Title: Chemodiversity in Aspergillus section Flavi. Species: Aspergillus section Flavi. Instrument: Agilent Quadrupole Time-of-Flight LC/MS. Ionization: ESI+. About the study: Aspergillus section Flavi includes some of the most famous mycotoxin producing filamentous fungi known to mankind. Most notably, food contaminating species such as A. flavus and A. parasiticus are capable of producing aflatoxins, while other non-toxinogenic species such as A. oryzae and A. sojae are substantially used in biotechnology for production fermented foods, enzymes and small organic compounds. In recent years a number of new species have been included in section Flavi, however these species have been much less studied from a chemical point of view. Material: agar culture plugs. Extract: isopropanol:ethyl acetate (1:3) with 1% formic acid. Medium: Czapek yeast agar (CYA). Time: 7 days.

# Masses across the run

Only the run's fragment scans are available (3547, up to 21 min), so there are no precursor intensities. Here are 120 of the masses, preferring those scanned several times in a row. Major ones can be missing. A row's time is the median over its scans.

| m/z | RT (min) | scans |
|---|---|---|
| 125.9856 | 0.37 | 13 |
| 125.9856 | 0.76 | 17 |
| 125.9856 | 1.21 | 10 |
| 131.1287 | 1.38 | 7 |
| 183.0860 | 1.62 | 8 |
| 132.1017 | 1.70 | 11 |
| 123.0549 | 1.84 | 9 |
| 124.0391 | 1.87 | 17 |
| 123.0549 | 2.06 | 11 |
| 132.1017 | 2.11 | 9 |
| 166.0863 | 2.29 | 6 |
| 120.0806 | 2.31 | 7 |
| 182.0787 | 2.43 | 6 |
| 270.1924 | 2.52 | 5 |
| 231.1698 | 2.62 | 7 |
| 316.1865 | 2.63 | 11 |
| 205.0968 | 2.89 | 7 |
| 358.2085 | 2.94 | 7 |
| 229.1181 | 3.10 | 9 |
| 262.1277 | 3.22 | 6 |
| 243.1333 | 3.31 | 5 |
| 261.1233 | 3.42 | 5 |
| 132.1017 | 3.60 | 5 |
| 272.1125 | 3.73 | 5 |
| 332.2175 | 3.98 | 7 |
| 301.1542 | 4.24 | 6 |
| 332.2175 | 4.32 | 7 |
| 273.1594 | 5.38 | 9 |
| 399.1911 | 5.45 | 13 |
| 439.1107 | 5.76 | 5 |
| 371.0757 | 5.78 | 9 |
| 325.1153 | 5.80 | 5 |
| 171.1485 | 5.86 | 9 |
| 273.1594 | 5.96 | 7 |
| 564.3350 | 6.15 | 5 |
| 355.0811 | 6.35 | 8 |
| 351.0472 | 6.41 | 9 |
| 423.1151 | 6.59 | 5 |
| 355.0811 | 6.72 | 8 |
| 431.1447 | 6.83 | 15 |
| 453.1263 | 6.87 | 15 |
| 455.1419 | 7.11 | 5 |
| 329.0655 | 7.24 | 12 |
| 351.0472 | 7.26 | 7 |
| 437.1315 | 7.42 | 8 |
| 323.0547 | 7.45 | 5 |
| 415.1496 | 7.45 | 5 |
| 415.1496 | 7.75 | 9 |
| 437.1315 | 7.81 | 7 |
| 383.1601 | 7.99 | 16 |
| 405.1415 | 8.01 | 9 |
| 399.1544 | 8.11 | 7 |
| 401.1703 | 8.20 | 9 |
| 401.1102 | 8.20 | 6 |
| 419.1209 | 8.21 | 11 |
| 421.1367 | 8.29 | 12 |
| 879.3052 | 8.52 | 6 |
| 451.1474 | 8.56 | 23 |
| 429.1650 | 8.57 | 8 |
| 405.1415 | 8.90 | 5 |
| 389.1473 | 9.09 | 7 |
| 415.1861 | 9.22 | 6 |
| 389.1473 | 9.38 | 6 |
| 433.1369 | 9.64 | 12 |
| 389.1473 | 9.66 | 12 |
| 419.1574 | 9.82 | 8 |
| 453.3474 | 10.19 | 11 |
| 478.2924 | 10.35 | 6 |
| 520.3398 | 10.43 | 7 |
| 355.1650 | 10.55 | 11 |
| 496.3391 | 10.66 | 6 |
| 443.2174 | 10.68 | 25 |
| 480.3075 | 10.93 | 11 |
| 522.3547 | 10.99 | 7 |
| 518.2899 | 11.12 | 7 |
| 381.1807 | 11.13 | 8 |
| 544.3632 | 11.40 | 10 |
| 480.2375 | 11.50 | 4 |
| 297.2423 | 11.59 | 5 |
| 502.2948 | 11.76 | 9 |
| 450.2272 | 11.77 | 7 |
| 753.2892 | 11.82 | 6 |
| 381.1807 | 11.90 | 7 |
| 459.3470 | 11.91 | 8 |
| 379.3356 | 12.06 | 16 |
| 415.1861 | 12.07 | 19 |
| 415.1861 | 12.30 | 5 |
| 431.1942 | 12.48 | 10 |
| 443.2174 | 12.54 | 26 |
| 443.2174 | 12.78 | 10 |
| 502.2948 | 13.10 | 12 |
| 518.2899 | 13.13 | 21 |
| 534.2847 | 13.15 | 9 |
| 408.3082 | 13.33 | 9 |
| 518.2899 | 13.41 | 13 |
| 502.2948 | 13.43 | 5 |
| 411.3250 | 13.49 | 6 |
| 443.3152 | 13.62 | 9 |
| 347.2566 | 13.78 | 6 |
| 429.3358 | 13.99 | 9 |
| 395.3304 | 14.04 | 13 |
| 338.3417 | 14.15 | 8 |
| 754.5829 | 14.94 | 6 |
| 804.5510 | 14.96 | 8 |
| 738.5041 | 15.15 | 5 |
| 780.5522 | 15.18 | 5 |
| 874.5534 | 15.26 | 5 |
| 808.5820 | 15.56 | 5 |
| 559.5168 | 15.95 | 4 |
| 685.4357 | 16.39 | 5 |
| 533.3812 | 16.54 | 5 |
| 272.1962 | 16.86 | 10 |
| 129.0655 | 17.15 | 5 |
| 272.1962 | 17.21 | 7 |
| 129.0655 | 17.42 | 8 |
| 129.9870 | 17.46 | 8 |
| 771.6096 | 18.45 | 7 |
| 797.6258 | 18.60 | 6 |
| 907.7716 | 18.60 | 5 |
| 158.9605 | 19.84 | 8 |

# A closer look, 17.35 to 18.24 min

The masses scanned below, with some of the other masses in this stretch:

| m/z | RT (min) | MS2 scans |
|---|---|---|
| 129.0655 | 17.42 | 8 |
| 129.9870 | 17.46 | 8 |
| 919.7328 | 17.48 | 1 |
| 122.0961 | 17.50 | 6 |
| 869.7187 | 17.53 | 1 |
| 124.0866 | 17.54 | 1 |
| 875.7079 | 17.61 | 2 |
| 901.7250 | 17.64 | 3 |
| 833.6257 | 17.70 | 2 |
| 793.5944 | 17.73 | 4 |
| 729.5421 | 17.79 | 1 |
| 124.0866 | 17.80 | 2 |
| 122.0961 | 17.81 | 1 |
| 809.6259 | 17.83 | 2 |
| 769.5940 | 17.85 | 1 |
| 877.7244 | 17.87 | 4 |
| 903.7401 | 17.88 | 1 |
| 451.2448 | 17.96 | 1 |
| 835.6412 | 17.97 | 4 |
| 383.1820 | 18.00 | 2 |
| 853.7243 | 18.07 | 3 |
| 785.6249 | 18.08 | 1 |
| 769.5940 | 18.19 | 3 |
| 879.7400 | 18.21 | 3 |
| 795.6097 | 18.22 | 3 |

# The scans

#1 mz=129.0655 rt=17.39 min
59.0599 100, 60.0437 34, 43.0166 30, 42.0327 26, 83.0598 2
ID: The ion is C5H9N2O2+. Confidence 1.00.
Annotated peaks: m/z 60.0437 C2H6NO+ | m/z 59.0599 C2H7N2+

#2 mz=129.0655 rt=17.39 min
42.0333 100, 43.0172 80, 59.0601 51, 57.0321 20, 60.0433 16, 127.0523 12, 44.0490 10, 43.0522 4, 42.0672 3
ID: The ion is C5H9N2O2+. Confidence 1.00.
Annotated peaks: m/z 59.0601 C2H7N2+ | m/z 44.0490 C2H6N+ | m/z 43.0172 C2H3O+ | m/z 42.0333 C2H4N+

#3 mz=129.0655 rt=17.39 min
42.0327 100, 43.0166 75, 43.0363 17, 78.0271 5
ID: The ion is C5H9N2O2+. This scan alone may not settle the call.

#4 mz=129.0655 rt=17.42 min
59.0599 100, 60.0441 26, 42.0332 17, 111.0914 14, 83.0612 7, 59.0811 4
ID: The ion is C5H9N2O2+. Confidence 1.00.
Annotated peaks: m/z 83.0612 C4H7N2+ | m/z 60.0441 C2H6NO+ | m/z 59.0599 C2H7N2+ | m/z 42.0332 C2H4N+

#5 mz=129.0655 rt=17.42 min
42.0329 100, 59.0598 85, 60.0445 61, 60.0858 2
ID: The ion is C5H9N2O2+. Confidence 1.00.
Annotated peaks: m/z 60.0445 C2H6NO+ | m/z 59.0598 C2H7N2+ | m/z 42.0329 C2H4N+

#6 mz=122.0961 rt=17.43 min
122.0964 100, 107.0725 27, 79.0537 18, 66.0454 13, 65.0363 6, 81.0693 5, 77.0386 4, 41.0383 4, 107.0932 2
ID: C8H12N+; most likely C8H11N as [M+H]+. No structure assigned. Confidence 0.92.
Structure candidates for C8H11N [M+H]+, most likely first: 2,4,6-Trimethylpyridine, Cc1cc(C)nc(C)c1, p=23% | 2,3,6-trimethylpyridine, Cc1ccc(C)c(C)n1, p=6% | other, p=71%
Annotated peaks: m/z 122.0964 C8H12N+ precursor | m/z 107.0725 C7H9N+• | m/z 81.0693 C6H9+ | m/z 79.0537 C6H7+ | m/z 77.0386 C6H5+ | m/z 41.0383 C3H5+

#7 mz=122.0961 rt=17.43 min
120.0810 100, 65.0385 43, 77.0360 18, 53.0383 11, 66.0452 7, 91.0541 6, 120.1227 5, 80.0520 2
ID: The ion is C8H12N+.

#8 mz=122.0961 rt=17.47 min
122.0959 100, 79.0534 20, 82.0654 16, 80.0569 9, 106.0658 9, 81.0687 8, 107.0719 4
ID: Best ion formula, uncertain: C8H12N+. Confidence 0.73.
Annotated peaks: m/z 122.0959 C8H12N+ precursor | m/z 106.0658 C7H8N+ | m/z 82.0654 C5H8N+ | m/z 79.0534 C6H7+

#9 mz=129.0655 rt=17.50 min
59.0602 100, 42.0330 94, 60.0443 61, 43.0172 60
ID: The ion is C5H9N2O2+. Confidence 1.00.
Annotated peaks: m/z 60.0443 C2H6NO+ | m/z 59.0602 C2H7N2+ | m/z 43.0172 C2H3O+ | m/z 42.0330 C2H4N+

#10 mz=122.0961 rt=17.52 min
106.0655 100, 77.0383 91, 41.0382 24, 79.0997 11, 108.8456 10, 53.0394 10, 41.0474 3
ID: C8H12N+; most likely C8H11N as [M+H]+. No structure assigned. Confidence 0.96. Likely class: Pyridines and derivatives.
Structure candidates for C8H11N [M+H]+, most likely first: 2,4,6-Trimethylpyridine, Cc1cc(C)nc(C)c1, p=7% | 2,3,6-trimethylpyridine, Cc1ccc(C)c(C)n1, p=4% | other, p=89%
Annotated peaks: m/z 106.0655 C7H8N+ | m/z 77.0383 C6H5+ | m/z 53.0394 C4H5+ | m/z 41.0382 C3H5+

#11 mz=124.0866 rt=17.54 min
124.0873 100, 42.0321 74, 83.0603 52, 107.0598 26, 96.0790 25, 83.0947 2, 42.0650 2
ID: The ion is C6H10N3+. This scan alone may not settle the call.

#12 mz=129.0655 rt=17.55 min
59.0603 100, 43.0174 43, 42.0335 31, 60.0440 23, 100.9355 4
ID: The ion is C5H9N2O2+. Confidence 1.00.
Annotated peaks: m/z 60.0440 C2H6NO+ | m/z 59.0603 C2H7N2+ | m/z 43.0174 C2H3O+ | m/z 42.0335 C2H4N+

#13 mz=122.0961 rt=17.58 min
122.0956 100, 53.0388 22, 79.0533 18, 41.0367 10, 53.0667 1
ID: The ion is C8H12N+. This scan alone may not settle the call. Confidence 0.96.
Annotated peaks: m/z 122.0956 C8H12N+ precursor | m/z 79.0533 C6H7+ | m/z 53.0388 C4H5+

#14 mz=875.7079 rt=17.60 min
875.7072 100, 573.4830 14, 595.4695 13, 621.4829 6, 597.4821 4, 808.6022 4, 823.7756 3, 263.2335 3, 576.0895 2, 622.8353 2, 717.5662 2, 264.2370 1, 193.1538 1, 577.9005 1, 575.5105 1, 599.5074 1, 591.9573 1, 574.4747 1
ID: C55H96NaO6+; most likely C55H96O6 as [M+Na]+. No structure assigned. Confidence 0.74.
Annotated peaks: m/z 875.7072 C55H96NaO6+ precursor | m/z 621.4829 C39H66NaO4+ | m/z 597.4821 C37H66NaO4+ | m/z 573.4830 C35H66NaO4+ | m/z 263.2335 C16H32NaO+

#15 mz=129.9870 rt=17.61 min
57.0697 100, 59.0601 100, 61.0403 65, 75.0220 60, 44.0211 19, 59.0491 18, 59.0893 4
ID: No annotation.

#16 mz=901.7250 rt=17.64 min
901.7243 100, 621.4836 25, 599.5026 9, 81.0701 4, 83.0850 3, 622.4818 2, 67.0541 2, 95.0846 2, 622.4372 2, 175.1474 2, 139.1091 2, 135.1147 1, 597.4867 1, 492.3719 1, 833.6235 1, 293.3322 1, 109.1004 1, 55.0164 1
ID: Best ion formula, uncertain: C59H97O6+.

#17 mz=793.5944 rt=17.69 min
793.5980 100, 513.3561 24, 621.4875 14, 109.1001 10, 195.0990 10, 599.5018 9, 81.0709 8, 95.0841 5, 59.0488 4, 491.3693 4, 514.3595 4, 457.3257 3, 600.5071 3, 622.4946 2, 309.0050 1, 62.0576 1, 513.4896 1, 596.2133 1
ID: C48H82NaO7+; most likely C48H82O7 as [M+Na]+. No structure assigned. Confidence 0.75.
Annotated peaks: m/z 793.5980 C48H82NaO7+ precursor | m/z 513.4896 C32H65O4+ | m/z 491.3693 C28H52NaO5+ | m/z 195.0990 C9H16NaO3+ | m/z 109.1001 C8H13+ | m/z 59.0488 C3H7O+

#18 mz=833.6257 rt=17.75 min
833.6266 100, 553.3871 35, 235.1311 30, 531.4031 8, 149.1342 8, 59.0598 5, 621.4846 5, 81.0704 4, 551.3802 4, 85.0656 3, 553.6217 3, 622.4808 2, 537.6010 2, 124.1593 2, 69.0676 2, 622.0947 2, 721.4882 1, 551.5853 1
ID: Fragments with one fitting formula: 81.0704 C6H9+, 59.0598 C2H7N2+.

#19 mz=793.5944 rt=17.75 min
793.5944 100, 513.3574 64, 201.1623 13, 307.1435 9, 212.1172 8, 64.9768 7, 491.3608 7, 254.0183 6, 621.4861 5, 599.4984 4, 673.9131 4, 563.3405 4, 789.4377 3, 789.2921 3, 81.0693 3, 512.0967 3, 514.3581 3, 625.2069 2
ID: C48H82NaO7+; most likely C48H82O7 as [M+Na]+. No structure assigned. This scan alone may not settle the call. Confidence 0.73.
Annotated peaks: m/z 793.5944 C48H82NaO7+ precursor | m/z 599.4984 C37H68NaO4+ | m/z 513.3574 C32H49O5+ | m/z 212.1172 C13H17NaO+• | m/z 81.0693 C6H9+

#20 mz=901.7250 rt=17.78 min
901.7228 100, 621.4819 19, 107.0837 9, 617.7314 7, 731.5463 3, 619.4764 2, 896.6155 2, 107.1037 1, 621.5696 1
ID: Best ion formula, uncertain: C57H98NaO6+.
Annotated peaks: m/z 901.7228 C57H98NaO6+ precursor | m/z 621.4819 C39H66NaO4+

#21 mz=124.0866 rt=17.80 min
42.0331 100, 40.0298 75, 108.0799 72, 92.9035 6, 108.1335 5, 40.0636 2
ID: C6H10N3+; most likely C6H9N3 as [M+H]+. No structure assigned. Confidence 0.70.
Structure candidates for C6H9N3 [M+H]+, most likely first: benzene-1,3,5-triamine, Nc1cc(N)cc(N)c1, p=41% | benzene-1,2,4-triamine, Nc1ccc(N)c(N)c1, p=4% | other, p=55%
Annotated peaks: m/z 42.0331 C2H4N+

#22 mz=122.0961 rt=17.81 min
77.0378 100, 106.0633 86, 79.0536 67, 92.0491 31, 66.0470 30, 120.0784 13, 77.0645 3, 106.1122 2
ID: C8H12N+; most likely C8H11N as [M+H]+. No structure assigned. Confidence 0.95.
Structure candidates for C8H11N [M+H]+, most likely first: 2,4,6-Trimethylpyridine, Cc1cc(C)nc(C)c1, p=28% | 2,3,6-trimethylpyridine, Cc1ccc(C)c(C)n1, p=6% | 2,3,5-Trimethylpyridine, Cc1cnc(C)c(C)c1, p=4% | other, p=62%
Annotated peaks: m/z 92.0491 C6H6N+ | m/z 79.0536 C6H7+ | m/z 77.0378 C6H5+

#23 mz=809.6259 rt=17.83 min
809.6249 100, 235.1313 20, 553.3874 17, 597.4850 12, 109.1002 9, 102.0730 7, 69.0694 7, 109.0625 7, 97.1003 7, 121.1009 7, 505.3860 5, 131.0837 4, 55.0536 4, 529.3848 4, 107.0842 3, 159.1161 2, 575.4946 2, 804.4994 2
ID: Tentatively BBGL-I, CCCCCCCCCCCCCCCC(=O)OCC1OC(OC2CCC3(C)C(=CCC4C3CCC3(C)C(C(C)CCCC(C)C)CCC43)C2)C(O)C(O)C1O or a related isomer (C49H86O7, [M+Na]+). Confidence 0.55.
Structure candidates for C49H86O7 [M+Na]+, most likely first: BBGL-I, CCCCCCCCCCCCCCCC(=O)OCC1OC(OC2CCC3(C)C(=CCC4C3CCC3(C)C(C(C)CCCC(C)C)CCC43)C2)C(O)C(O)C1O, p=38% | other, p=62%
Annotated peaks: m/z 809.6249 C49H86NaO7+ precursor | m/z 553.3874 C33H54NaO5+ | m/z 529.3848 C31H54NaO5+ | m/z 235.1313 C12H20NaO3+ | m/z 159.1161 C12H15+ | m/z 121.1009 C9H13+ | m/z 109.1002 C8H13+ | m/z 109.0625 C5H10NaO+ | m/z 97.1003 C7H13+ | m/z 69.0694 C5H9+ | m/z 55.0536 C4H7+

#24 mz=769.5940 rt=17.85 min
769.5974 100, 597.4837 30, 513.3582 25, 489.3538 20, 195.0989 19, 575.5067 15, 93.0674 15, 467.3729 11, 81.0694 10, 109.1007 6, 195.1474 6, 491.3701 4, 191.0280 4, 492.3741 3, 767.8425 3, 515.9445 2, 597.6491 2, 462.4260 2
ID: Best ion formula, uncertain: C46H82NaO7+.
Annotated peaks: m/z 769.5974 C46H82NaO7+ precursor | m/z 597.4837 C37H66NaO4+ | m/z 489.3538 C28H50NaO5+ | m/z 467.3729 C28H51O5+ | m/z 195.0989 C9H16NaO3+ | m/z 109.1007 C8H13+ | m/z 81.0694 C6H9+

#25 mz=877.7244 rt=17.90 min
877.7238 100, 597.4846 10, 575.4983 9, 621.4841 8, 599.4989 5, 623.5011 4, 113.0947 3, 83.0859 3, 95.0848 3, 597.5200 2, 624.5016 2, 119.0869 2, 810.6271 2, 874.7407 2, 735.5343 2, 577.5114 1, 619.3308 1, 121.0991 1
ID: Best ion formula, uncertain: C55H98NaO6+.
Annotated peaks: m/z 877.7238 C55H98NaO6+ precursor | m/z 621.4841 C39H66NaO4+ | m/z 599.4989 C37H68NaO4+ | m/z 597.5200 C38H70NaO3+ | m/z 575.4983 C35H68NaO4+ | m/z 95.0848 C7H11+ | m/z 83.0859 C6H11+

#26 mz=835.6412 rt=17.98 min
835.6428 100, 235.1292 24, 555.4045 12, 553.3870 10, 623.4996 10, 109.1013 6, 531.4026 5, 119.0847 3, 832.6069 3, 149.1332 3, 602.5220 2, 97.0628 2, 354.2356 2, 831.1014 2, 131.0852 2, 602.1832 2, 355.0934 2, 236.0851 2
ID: Fragments with one fitting formula: 131.0852 C10H11+, 119.0847 C9H11+, 109.1013 C8H13+.

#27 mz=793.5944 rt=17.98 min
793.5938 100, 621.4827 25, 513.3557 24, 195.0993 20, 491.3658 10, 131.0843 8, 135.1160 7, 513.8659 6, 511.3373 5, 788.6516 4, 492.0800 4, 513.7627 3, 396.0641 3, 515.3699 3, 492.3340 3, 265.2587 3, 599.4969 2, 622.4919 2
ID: Fragments with one fitting formula: 135.1160 C10H15+.

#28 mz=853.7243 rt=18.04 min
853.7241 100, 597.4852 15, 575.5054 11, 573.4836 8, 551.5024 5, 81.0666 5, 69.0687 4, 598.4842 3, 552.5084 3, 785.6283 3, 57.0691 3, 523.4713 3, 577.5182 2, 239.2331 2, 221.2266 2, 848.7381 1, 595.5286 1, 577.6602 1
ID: Best ion formula, uncertain: C53H98NaO6+.
Annotated peaks: m/z 853.7241 C53H98NaO6+ precursor | m/z 597.4852 C37H66NaO4+ | m/z 575.5054 C37H67O4+ | m/z 573.4836 C35H66NaO4+ | m/z 221.2266 C16H29+ | m/z 57.0691 C4H9+

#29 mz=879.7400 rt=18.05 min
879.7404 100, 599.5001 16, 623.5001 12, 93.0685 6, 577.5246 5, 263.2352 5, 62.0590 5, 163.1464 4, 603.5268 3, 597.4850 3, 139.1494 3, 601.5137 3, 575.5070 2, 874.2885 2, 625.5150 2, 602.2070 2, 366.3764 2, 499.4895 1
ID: Best ion formula, uncertain: C55H100NaO6+.
Annotated peaks: m/z 879.7404 C55H100NaO6+ precursor | m/z 625.5150 C39H70NaO4+ | m/z 623.5001 C39H68NaO4+ | m/z 601.5137 C37H70NaO4+ | m/z 263.2352 C16H32NaO+

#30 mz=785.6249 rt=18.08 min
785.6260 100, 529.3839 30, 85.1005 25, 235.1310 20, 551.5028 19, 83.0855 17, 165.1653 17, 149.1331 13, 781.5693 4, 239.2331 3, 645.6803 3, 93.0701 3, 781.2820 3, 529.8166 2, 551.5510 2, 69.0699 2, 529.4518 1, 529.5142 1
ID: Fragments with one fitting formula: 93.0701 C7H9+, 85.1005 C6H13+, 83.0855 C6H11+.

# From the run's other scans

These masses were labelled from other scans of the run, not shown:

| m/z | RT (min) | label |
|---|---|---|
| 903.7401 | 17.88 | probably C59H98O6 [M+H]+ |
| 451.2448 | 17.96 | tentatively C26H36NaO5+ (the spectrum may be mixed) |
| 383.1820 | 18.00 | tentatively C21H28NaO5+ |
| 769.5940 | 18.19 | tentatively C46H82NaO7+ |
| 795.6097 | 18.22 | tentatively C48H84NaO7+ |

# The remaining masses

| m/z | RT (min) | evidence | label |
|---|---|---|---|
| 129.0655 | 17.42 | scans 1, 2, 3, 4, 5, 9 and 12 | C5H9N2O2+ |
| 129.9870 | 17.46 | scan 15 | unlabelled |
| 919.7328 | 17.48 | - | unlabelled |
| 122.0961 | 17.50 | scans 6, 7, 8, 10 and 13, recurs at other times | probably C8H11N [M+H]+ (perhaps background, or a peak's tail) |
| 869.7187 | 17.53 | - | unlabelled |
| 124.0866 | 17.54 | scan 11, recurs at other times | probably C6H10N3+ (perhaps background, or a peak's tail) |
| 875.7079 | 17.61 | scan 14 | probably C55H96O6 [M+Na]+ |
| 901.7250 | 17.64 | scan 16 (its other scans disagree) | tentatively C59H97O6+ |
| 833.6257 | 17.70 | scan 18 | unlabelled |
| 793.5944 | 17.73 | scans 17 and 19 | probably C48H82O7 [M+Na]+ |
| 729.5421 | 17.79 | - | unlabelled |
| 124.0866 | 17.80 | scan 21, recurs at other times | probably C6H9N3 [M+H]+ (perhaps background, or a peak's tail) |
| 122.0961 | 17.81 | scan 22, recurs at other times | probably C8H11N [M+H]+ (perhaps background, or a peak's tail) |
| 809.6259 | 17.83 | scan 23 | tentatively BBGL-I or an isomer, C49H86O7 [M+Na]+ |
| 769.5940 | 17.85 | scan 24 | tentatively C46H82NaO7+ |
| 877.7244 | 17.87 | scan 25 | tentatively C55H98NaO6+ |
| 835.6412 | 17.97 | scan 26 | unlabelled |
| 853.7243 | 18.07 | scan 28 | tentatively C53H98NaO6+ |
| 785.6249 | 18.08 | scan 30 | unlabelled |
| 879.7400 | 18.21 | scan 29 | tentatively C55H100NaO6+ |